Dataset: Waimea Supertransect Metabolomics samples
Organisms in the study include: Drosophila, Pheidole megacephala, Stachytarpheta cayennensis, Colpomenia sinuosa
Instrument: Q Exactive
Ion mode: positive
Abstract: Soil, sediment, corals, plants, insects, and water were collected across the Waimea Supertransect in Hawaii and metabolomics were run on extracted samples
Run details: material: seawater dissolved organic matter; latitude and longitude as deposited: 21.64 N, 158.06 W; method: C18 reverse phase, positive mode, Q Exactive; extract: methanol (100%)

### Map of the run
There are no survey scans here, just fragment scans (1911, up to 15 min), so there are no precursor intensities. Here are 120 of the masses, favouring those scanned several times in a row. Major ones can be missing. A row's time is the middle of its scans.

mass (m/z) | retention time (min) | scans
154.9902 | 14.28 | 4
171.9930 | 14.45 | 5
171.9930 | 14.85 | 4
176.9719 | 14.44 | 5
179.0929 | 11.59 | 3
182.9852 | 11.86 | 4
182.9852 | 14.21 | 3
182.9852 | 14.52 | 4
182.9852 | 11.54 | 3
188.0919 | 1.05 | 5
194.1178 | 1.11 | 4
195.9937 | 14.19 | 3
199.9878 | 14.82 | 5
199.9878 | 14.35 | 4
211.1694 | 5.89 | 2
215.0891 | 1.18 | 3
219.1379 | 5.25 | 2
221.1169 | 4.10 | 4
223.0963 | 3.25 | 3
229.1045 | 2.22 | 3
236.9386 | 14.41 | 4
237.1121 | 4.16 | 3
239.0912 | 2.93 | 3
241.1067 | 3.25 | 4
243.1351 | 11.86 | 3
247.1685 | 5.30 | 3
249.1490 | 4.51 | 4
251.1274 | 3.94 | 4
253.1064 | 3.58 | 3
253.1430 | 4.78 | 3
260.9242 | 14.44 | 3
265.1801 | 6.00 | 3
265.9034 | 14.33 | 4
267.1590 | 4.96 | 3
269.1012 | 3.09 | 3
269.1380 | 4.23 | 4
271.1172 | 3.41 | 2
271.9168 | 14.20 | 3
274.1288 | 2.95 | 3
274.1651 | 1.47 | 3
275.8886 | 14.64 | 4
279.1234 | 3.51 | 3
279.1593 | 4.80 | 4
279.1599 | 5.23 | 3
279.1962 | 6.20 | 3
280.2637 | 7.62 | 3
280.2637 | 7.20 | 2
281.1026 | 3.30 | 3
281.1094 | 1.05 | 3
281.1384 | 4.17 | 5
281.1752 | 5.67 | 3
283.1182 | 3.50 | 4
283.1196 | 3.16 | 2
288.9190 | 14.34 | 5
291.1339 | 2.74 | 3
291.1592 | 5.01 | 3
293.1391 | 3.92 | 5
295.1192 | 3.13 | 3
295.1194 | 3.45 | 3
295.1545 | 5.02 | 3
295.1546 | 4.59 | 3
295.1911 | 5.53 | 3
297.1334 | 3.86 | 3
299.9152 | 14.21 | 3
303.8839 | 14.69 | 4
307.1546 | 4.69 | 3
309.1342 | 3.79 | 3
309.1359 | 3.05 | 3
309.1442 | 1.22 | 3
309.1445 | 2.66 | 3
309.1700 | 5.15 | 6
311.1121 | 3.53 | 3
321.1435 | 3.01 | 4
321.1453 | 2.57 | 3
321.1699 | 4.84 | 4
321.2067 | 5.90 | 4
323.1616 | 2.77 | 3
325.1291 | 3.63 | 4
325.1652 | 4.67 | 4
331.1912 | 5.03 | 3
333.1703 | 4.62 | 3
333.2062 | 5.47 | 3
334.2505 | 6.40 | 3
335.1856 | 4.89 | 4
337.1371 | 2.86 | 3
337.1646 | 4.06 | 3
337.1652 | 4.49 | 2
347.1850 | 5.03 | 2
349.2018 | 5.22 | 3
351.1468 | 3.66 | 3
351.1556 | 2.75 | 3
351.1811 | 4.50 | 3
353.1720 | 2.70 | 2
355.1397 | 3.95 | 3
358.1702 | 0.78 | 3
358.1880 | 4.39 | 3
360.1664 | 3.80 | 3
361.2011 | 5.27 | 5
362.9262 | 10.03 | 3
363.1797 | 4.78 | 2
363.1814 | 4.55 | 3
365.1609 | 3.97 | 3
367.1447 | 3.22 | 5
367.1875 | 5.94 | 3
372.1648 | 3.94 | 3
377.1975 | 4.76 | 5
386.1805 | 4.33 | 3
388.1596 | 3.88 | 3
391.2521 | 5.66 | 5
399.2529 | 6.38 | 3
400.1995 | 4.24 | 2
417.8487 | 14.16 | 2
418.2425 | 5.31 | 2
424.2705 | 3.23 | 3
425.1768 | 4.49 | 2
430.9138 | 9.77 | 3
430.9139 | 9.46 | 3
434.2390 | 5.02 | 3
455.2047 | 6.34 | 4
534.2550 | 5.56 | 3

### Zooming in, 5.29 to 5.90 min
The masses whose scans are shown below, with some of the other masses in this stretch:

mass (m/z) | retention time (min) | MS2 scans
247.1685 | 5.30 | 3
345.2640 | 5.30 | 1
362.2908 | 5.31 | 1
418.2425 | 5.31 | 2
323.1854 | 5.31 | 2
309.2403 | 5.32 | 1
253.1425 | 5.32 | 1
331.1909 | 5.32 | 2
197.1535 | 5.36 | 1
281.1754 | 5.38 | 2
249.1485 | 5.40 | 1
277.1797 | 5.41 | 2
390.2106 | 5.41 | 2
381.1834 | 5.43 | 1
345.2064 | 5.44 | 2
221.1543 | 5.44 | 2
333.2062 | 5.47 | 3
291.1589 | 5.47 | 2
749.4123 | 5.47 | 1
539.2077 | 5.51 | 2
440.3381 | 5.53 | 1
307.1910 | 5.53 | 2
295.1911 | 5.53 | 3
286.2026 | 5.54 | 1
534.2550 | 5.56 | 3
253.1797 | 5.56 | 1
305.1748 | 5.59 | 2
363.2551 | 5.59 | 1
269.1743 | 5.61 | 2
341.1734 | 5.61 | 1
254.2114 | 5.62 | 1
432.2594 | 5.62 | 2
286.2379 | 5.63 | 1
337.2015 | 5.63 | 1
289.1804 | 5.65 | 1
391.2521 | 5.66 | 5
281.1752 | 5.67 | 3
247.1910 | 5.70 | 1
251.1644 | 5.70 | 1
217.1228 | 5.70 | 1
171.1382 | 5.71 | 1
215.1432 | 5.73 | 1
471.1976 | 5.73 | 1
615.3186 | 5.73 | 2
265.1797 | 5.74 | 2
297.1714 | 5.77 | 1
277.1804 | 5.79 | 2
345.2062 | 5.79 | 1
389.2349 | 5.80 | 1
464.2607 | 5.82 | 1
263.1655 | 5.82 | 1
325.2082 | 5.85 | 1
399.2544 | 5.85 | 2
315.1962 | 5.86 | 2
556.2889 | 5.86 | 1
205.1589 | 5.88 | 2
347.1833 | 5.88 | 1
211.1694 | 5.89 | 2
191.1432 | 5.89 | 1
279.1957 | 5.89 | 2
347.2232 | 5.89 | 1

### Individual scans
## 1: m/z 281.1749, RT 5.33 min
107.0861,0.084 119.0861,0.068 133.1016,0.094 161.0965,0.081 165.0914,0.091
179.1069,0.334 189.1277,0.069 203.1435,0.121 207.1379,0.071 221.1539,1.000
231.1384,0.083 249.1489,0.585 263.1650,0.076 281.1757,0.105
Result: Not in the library, but it fragments like a known compound (CC(C(=O)O)=C1CCC2(C)CCC(O)C(C)C2C1=O) offset by +14.0157 = +CH2. So [M+H]+ of C16H24O4. Treat the relationship as a lead only.
Peak formulas, by exact mass: 107.0861 C8H11+; 119.0861 C9H11+; 133.1016 C10H13+; 161.0965 C11H13O+; 189.1277 C13H17O+ loss of C3H8O3; 203.1435 C14H19O+ loss of C2H6O3; 207.1379 C13H19O2+ loss of C3H6O2; 221.1539 C14H21O2+ loss of C2H4O2; 231.1384 C15H19O2+; 249.1489 C15H21O3+ loss of CH4O; 263.1650 C16H23O3+ loss of H2O; 281.1757 C16H25O4+ precursor

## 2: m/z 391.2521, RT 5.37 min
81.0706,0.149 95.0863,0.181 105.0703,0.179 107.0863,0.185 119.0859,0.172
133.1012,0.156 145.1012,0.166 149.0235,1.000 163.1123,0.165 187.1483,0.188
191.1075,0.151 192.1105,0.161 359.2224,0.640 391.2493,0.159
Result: Low-mass fragments fit 163.1123 C11H15O+, 145.1012 C11H13+, 133.1012 C10H13+, 119.0859 C9H11+, 107.0863 C8H11+, 105.0703 C8H9+, 95.0863 C7H11+, 81.0706 C6H9+. Formula: undetermined. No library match.

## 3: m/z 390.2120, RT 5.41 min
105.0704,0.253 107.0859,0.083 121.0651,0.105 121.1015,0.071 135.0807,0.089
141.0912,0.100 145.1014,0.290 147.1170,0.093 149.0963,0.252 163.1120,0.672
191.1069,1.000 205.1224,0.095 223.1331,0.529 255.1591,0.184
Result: Formula candidates: C18H32NO8+ 0.87. Top candidate: [M+NH4]+ of C18H28O8. Assuming C18H32NO8+: fragments: 255.1591 C14H23O4+, 223.1331 C13H19O3+, 205.1224 C13H17O2+, 191.1069 C12H15O2+, 163.1120 C11H15O+, 149.0963 C10H13O+, 147.1170 C11H15+, 145.1014 C11H13+, 141.0912 C8H13O2+, 135.0807 C9H11O+, 121.1015 C9H13+, 121.0651 C8H9O+, 107.0859 C8H11+, 105.0704 C8H9+. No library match. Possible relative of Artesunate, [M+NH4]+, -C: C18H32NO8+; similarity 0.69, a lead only.

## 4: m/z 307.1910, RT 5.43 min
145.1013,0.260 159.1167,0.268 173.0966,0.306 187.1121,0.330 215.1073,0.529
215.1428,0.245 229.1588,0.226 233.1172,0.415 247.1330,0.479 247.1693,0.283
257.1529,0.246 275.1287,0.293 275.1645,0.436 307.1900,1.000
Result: Composition C18H27O4+; not identified further. (p = 1.00).
Peak formulas, by exact mass: 145.1013 C11H13+; 159.1167 C12H15+; 173.0966 C12H13O+; 187.1121 C13H15O+; 229.1588 C16H21O+ loss of C2H6O3; 233.1172 C14H17O3+ loss of C4H10O; 247.1330 C15H19O3+ loss of C3H8O; 247.1693 C16H23O2+ loss of C2H4O2; 275.1645 C17H23O3+ loss of CH4O; 307.1900 C18H27O4+ precursor

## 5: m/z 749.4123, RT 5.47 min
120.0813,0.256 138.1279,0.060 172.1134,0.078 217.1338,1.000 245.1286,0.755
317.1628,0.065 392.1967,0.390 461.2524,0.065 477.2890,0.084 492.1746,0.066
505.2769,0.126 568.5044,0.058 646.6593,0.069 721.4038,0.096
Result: Low-mass fragments fit 172.1134 C12H14N+, 138.1279 C9H16N+, 120.0813 C8H10N+. Possible markers: 120.0813 (phenylalanine immonium). Formula: undetermined. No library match.

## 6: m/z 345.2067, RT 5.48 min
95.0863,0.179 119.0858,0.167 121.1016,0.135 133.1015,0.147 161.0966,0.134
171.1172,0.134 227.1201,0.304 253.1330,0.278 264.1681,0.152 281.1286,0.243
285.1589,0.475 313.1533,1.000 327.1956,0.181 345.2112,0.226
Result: Composition C21H29O4+; not identified further.

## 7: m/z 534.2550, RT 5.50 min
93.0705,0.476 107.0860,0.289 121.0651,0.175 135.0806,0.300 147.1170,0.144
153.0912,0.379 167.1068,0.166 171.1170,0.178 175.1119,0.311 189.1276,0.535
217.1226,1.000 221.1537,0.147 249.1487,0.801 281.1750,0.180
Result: Formula candidates: C24H40NO12+ 0.86. Top candidate: [M+NH4]+ of C24H36O12. Assuming C24H40NO12+: assigned ions: 281.1750 C16H25O4+, 249.1487 C15H21O3+, 221.1537 C14H21O2+, 217.1226 C14H17O2+, 189.1276 C13H17O+, 175.1119 C12H15O+, 171.1170 C13H15+, 167.1068 C10H15O2+, 153.0912 C9H13O2+, 147.1170 C11H15+, 135.0806 C9H11O+, 121.0651 C8H9O+, 107.0860 C8H11+, 93.0705 C7H9+. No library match.

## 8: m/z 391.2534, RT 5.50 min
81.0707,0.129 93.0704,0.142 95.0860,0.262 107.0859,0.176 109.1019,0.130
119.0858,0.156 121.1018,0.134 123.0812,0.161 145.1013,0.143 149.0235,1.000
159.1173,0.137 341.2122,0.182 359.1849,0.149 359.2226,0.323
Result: Low-mass fragments fit 159.1173 C12H15+, 145.1013 C11H13+, 123.0812 C8H11O+, 121.1018 C9H13+, 119.0858 C9H11+, 109.1019 C8H13+, 107.0859 C8H11+, 95.0860 C7H11+, 93.0704 C7H9+, 81.0707 C6H9+. Formula: undetermined. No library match.

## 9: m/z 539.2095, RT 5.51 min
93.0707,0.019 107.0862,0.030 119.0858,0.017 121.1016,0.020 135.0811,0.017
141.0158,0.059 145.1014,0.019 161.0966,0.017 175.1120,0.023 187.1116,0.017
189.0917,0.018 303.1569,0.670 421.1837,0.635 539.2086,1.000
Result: Formula candidates: C24H36NaO12+ 0.24. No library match.

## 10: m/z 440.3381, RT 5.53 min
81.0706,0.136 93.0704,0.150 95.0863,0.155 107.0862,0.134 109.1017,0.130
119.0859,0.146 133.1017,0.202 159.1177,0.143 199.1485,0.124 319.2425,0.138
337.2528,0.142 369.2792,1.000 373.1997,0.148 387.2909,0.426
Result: Likely Cholic Acid, Methyl Ester, COC(=O)CCC(C)C1CCC2C3C(O)CC4CC(O)CCC4(C)C3CC(O)C12C or a close isomer (C25H42O5, [M+NH4]+). (p = 0.90). Likely class: Steroids and steroid derivatives.
Chance of each structure for C25H42O5 [M+NH4]+: Cholic Acid, Methyl Ester, COC(=O)CCC(C)C1CCC2C3C(O)CC4CC(O)CCC4(C)C3CC(O)C12C: 0.27; CC(CC(C)C1CCC2C3C(O)CC4CC(O)CCC4(C)C3CC(O)C12C)C(=O)O: 0.06; COC(=O)CCC(C)C1CC(O)C2C3C(O)CC4CC(O)CCC4(C)C3CCC12C: 0.03; not listed: 0.64
Peak formulas, by exact mass: 81.0706 C6H9+; 93.0704 C7H9+; 95.0863 C7H11+; 107.0862 C8H11+; 109.1017 C8H13+; 119.0859 C9H11+; 133.1017 C10H13+; 159.1177 C12H15+; 199.1485 C15H19+; 337.2528 C24H33O+; 369.2792 C25H37O2+; 387.2909 C25H39O3+ loss of 2 H2O + NH3

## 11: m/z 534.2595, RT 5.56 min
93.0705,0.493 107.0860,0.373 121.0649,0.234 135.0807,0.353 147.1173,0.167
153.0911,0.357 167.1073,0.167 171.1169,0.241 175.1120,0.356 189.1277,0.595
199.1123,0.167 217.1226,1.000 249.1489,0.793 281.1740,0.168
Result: Low-mass fragments fit 171.1169 C13H15+, 147.1173 C11H15+, 107.0860 C8H11+, 93.0705 C7H9+. Formula candidates: C30H36N3O6+ 0.27. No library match.

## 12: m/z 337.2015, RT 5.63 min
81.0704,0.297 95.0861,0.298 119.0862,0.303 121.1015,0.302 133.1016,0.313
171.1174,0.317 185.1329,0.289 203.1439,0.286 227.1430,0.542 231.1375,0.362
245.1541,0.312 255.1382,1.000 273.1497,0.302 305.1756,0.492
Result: Composition C19H29O5+; not identified further. (p = 1.00).
Peak formulas, by exact mass: 81.0704 C6H9+; 95.0861 C7H11+; 119.0862 C9H11+; 121.1015 C9H13+; 133.1016 C10H13+; 171.1174 C13H15+; 185.1329 C14H17+; 203.1439 C14H19O+; 227.1430 C16H19O+; 245.1541 C16H21O2+ loss of C3H8O3; 255.1382 C17H19O2+; 273.1497 C17H21O3+; 305.1756 C18H25O4+ loss of CH4O

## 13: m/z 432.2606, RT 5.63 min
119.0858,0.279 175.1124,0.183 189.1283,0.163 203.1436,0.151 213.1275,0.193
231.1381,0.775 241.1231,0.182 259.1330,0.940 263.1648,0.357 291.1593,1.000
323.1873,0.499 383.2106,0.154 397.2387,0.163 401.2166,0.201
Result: Low-mass fragments fit 119.0858 C9H11+. Formula: undetermined. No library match.

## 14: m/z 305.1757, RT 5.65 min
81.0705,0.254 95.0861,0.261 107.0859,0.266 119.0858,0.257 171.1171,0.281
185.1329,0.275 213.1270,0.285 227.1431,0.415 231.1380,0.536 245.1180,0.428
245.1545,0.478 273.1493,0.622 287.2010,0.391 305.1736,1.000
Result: Neutral losses: C2H4O2 to 245.1545. Formula candidates: C18H25O4+ 0.84. Assuming C18H25O4+: assigned ions: 273.1493 C17H21O3+, 245.1545 C16H21O2+, 245.1180 C15H17O3+, 231.1380 C15H19O2+, 227.1431 C16H19O+, 185.1329 C14H17+, 171.1171 C13H15+, 119.0858 C9H11+, 107.0859 C8H11+, 95.0861 C7H11+, 81.0705 C6H9+. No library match. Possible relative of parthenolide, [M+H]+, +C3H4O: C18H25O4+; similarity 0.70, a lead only.

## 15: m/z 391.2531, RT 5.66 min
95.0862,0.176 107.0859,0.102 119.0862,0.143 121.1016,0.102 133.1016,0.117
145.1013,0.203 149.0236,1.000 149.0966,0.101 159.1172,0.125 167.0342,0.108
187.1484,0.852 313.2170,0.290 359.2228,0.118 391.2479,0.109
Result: Low-mass fragments fit 159.1172 C12H15+, 149.0966 C10H13O+, 145.1013 C11H13+, 133.1016 C10H13+, 121.1016 C9H13+, 119.0862 C9H11+, 107.0859 C8H11+, 95.0862 C7H11+. Formula: undetermined. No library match.

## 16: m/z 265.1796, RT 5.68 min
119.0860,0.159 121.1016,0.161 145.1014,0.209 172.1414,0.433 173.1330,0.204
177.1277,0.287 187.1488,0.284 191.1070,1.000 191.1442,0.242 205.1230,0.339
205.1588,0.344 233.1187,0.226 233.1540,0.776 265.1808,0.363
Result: Likely formula C16H24O3 ([M+H]+, ion C16H25O3+). (p = 0.86).
Peak formulas, by exact mass: 119.0860 C9H11+; 121.1016 C9H13+; 145.1014 C11H13+; 173.1330 C13H17+ loss of C3H8O3; 177.1277 C12H17O+ loss of C4H8O2; 187.1488 C14H19+ loss of C2H6O3; 191.1070 C12H15O2+ loss of C4H10O; 191.1442 C13H19O+ loss of C3H6O2; 205.1230 C13H17O2+ loss of C3H8O; 205.1588 C14H21O+ loss of C2H4O2; 233.1540 C15H21O2+ loss of CH4O; 265.1808 C16H25O3+ precursor

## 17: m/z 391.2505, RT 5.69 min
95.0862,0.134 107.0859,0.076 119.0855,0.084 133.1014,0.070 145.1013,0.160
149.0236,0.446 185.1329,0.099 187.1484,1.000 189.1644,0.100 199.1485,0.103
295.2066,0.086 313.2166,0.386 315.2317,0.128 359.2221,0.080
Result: Low-mass fragments fit 145.1013 C11H13+, 133.1014 C10H13+, 119.0855 C9H11+, 107.0859 C8H11+, 95.0862 C7H11+. Formula: undetermined. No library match.

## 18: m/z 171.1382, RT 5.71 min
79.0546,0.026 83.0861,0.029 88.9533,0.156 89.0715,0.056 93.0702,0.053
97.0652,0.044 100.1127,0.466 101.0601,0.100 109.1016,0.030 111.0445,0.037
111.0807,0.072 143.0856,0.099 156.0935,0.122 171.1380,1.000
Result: Likely formula C10H18O2 ([M+H]+, ion C10H19O2+).

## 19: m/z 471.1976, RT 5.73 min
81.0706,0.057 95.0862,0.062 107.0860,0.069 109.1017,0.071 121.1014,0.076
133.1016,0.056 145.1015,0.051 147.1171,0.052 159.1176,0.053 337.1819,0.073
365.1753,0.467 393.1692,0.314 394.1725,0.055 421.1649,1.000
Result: Low-mass fragments fit 159.1176 C12H15+, 147.1171 C11H15+, 145.1015 C11H13+, 133.1016 C10H13+, 121.1014 C9H13+, 109.1017 C8H13+, 107.0860 C8H11+, 95.0862 C7H11+, 81.0706 C6H9+. Formula candidates: C24H32NaO8+ 0.17. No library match.

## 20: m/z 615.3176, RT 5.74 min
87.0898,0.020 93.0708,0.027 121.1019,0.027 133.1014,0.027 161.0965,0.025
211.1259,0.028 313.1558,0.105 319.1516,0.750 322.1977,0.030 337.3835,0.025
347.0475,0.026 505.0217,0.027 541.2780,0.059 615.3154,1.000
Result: Formula candidates: C28H53N2NaO7PS+ 0.08. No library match.

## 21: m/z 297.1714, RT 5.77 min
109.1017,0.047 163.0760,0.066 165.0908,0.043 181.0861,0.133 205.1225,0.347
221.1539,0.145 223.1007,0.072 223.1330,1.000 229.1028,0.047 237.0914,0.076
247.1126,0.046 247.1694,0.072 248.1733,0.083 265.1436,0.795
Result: Likely formula C16H24O5 ([M+H]+, ion C16H25O5+). (p = 0.89).
Peak formulas, by exact mass: 109.1017 C8H13+; 163.0760 C10H11O2+; 165.0908 C10H13O2+; 181.0861 C10H13O3+; 205.1225 C13H17O2+ loss of C3H8O3; 221.1539 C14H21O2+ loss of C2H4O3; 223.1330 C13H19O3+ loss of C3H6O2; 265.1436 C15H21O4+ loss of CH4O

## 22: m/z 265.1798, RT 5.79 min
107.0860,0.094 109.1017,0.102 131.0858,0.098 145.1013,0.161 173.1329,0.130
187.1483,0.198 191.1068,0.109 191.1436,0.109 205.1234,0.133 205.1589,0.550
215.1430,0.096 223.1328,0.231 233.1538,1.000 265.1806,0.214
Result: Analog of 9a-hydroxy-3,4a,5-trimethyl-5,6,7,8,8a,9-hexahydro-4H-benzo[f][1]benzofuran-2-one (CC1=C2CC3(C)C(C)CCCC3CC2(O)OC1=O); mass difference +14.0157, +CH2. So [M+H]+ of C16H24O3. Treat the relationship as a lead only.
Peak formulas, by exact mass: 107.0860 C8H11+; 109.1017 C8H13+; 131.0858 C10H11+; 145.1013 C11H13+; 173.1329 C13H17+ loss of C3H8O3; 187.1483 C14H19+ loss of C2H6O3; 191.1068 C12H15O2+ loss of C4H10O; 205.1234 C13H17O2+ loss of C3H8O; 205.1589 C14H21O+ loss of C2H4O2; 215.1430 C15H19O+; 233.1538 C15H21O2+ loss of CH4O; 265.1806 C16H25O3+ precursor

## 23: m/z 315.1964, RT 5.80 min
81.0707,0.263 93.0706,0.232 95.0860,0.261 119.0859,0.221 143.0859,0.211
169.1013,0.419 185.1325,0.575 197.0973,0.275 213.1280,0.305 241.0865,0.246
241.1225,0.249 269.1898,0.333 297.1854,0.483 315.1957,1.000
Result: Composition C20H27O3+; not identified further. (p = 1.00).
Chance of each structure for C20H26O3 [M+H]+: 4-Oxoretinoic acid, CC(C=CC1=C(C)C(=O)CCC1(C)C)=CC=CC(C)=CC(=O)O: 0.27; not listed: 0.73
Peak formulas, by exact mass: 81.0707 C6H9+; 93.0706 C7H9+; 95.0860 C7H11+; 119.0859 C9H11+; 143.0859 C11H11+; 169.1013 C13H13+; 185.1325 C14H17+; 197.0973 C14H13O+; 213.1280 C15H17O+; 241.1225 C16H17O2+ loss of C4H10O; 269.1898 C19H25O+ loss of CH2O2; 297.1854 C20H25O2+ loss of H2O; 315.1957 C20H27O3+ precursor

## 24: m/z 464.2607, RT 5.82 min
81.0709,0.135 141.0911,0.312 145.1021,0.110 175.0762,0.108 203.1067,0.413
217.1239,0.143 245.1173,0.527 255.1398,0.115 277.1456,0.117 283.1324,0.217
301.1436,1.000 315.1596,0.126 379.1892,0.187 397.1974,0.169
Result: Low-mass fragments fit 145.1021 C11H13+, 81.0709 C6H9+. Formula: undetermined. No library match.

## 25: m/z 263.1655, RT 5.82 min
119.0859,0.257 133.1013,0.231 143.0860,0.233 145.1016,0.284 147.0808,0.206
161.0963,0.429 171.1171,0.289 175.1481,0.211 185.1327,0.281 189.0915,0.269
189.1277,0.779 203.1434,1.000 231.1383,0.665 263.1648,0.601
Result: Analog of Damsin (C=C1C(=O)OC2C1CCC(C)C1CCC(=O)C12C); mass difference +14.0157, +CH2. Formula C16H22O3, [M+H]+. Reads as one more CH2 (methylated form or homolog). The scaffold is a hypothesis.
Peak formulas, by exact mass: 119.0859 C9H11+; 133.1013 C10H13+; 143.0860 C11H11+; 145.1016 C11H13+; 147.0808 C10H11O+; 161.0963 C11H13O+; 171.1171 C13H15+ loss of C3H8O3; 175.1481 C13H19+ loss of C3H4O3; 185.1327 C14H17+ loss of C2H6O3; 189.0915 C12H13O2+ loss of C4H10O; 189.1277 C13H17O+ loss of C3H6O2; 203.1434 C14H19O+ loss of C2H4O2; 231.1383 C15H19O2+ loss of CH4O; 263.1648 C16H23O3+ precursor

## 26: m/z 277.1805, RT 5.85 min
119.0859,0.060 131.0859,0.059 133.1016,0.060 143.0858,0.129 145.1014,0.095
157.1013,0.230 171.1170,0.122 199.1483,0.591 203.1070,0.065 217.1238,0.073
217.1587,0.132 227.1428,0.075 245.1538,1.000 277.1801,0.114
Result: Composition C17H25O3+; not identified further. (p = 1.00).
Peak formulas, by exact mass: 119.0859 C9H11+; 131.0859 C10H11+; 133.1016 C10H13+; 143.0858 C11H11+; 145.1014 C11H13+; 157.1013 C12H13+; 171.1170 C13H15+; 199.1483 C15H19+ loss of C2H6O3; 203.1070 C13H15O2+ loss of C4H10O; 217.1238 C14H17O2+ loss of C3H8O; 217.1587 C15H21O+ loss of C2H4O2; 245.1538 C16H21O2+ loss of CH4O; 277.1801 C17H25O3+ precursor

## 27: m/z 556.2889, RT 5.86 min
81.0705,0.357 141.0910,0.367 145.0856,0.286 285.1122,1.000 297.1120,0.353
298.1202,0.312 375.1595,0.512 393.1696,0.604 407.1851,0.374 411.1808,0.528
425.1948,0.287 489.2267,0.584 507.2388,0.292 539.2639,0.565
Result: Neutral losses: NH3 to 539.2639. Low-mass fragments fit 81.0705 C6H9+. Formula: undetermined. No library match.

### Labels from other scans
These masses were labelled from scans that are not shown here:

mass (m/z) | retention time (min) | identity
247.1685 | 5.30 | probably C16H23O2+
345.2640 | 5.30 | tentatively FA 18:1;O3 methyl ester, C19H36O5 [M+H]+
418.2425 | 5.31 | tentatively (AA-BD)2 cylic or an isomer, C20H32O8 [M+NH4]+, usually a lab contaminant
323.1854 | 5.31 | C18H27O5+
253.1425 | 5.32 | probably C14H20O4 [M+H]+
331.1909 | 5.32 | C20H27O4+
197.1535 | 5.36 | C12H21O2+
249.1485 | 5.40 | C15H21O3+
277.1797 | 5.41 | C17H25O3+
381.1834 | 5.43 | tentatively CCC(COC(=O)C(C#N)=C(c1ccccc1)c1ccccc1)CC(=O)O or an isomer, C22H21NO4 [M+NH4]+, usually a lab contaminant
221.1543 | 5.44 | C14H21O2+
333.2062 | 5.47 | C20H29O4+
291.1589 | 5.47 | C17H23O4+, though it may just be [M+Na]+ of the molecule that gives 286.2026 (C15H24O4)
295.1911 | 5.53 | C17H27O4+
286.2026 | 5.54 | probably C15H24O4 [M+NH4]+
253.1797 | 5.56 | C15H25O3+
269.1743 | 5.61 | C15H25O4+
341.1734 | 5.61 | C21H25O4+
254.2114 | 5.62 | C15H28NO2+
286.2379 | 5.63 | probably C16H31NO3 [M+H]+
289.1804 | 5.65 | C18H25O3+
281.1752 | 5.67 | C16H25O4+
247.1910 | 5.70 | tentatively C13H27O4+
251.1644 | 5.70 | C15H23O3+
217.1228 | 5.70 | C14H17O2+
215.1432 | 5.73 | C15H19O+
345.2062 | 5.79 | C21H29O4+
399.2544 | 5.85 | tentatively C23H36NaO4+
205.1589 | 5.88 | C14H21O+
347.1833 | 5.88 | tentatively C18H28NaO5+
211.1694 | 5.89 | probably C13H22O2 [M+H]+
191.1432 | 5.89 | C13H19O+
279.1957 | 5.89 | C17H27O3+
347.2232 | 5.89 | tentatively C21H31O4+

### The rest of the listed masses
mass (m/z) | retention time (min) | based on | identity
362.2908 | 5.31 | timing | probably [M+NH4]+ of the molecule that gives 345.2640 (tentatively FA 18:1;O3 methyl ester)
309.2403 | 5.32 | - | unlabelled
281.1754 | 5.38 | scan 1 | probably C16H24O4 [M+H]+
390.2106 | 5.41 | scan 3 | unlabelled
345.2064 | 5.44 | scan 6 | probably C21H29O4+
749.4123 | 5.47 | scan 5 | unlabelled
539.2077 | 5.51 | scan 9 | unlabelled
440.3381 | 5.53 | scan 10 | likely Cholic Acid, Methyl Ester or an isomer, C25H42O5 [M+NH4]+
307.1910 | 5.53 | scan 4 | C18H27O4+
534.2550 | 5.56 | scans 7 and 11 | unlabelled
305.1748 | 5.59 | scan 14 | unlabelled
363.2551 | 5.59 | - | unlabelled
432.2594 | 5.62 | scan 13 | unlabelled
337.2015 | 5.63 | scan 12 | C19H29O5+
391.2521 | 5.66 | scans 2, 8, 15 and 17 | unlabelled
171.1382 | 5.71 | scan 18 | probably C10H18O2 [M+H]+
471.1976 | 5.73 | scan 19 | unlabelled
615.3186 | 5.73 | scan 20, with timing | probably [2M+Na]+ of the molecule that gives 297.1714 (C16H24O5)
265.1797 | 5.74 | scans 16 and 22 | probably C16H24O3 [M+H]+
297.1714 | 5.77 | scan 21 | probably C16H24O5 [M+H]+
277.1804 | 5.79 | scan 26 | C17H25O3+
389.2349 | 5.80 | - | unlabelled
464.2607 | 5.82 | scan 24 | unlabelled
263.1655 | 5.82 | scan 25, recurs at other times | probably C16H22O3 [M+H]+ (perhaps background, or a peak's tail)
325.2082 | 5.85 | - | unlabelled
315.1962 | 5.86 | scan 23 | C20H27O3+
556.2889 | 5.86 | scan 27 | unlabelled

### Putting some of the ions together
- At 5.30 min, 2 masses probably come from one molecule, tentatively FA 18:1;O3 methyl ester (C19H36O5): 345.2640 [M+H]+ and 362.2908 [M+NH4]+.
- At 5.77 min, 2 masses probably come from one molecule, C16H24O5: 297.1714 [M+H]+ and 615.3186 [2M+Na]+.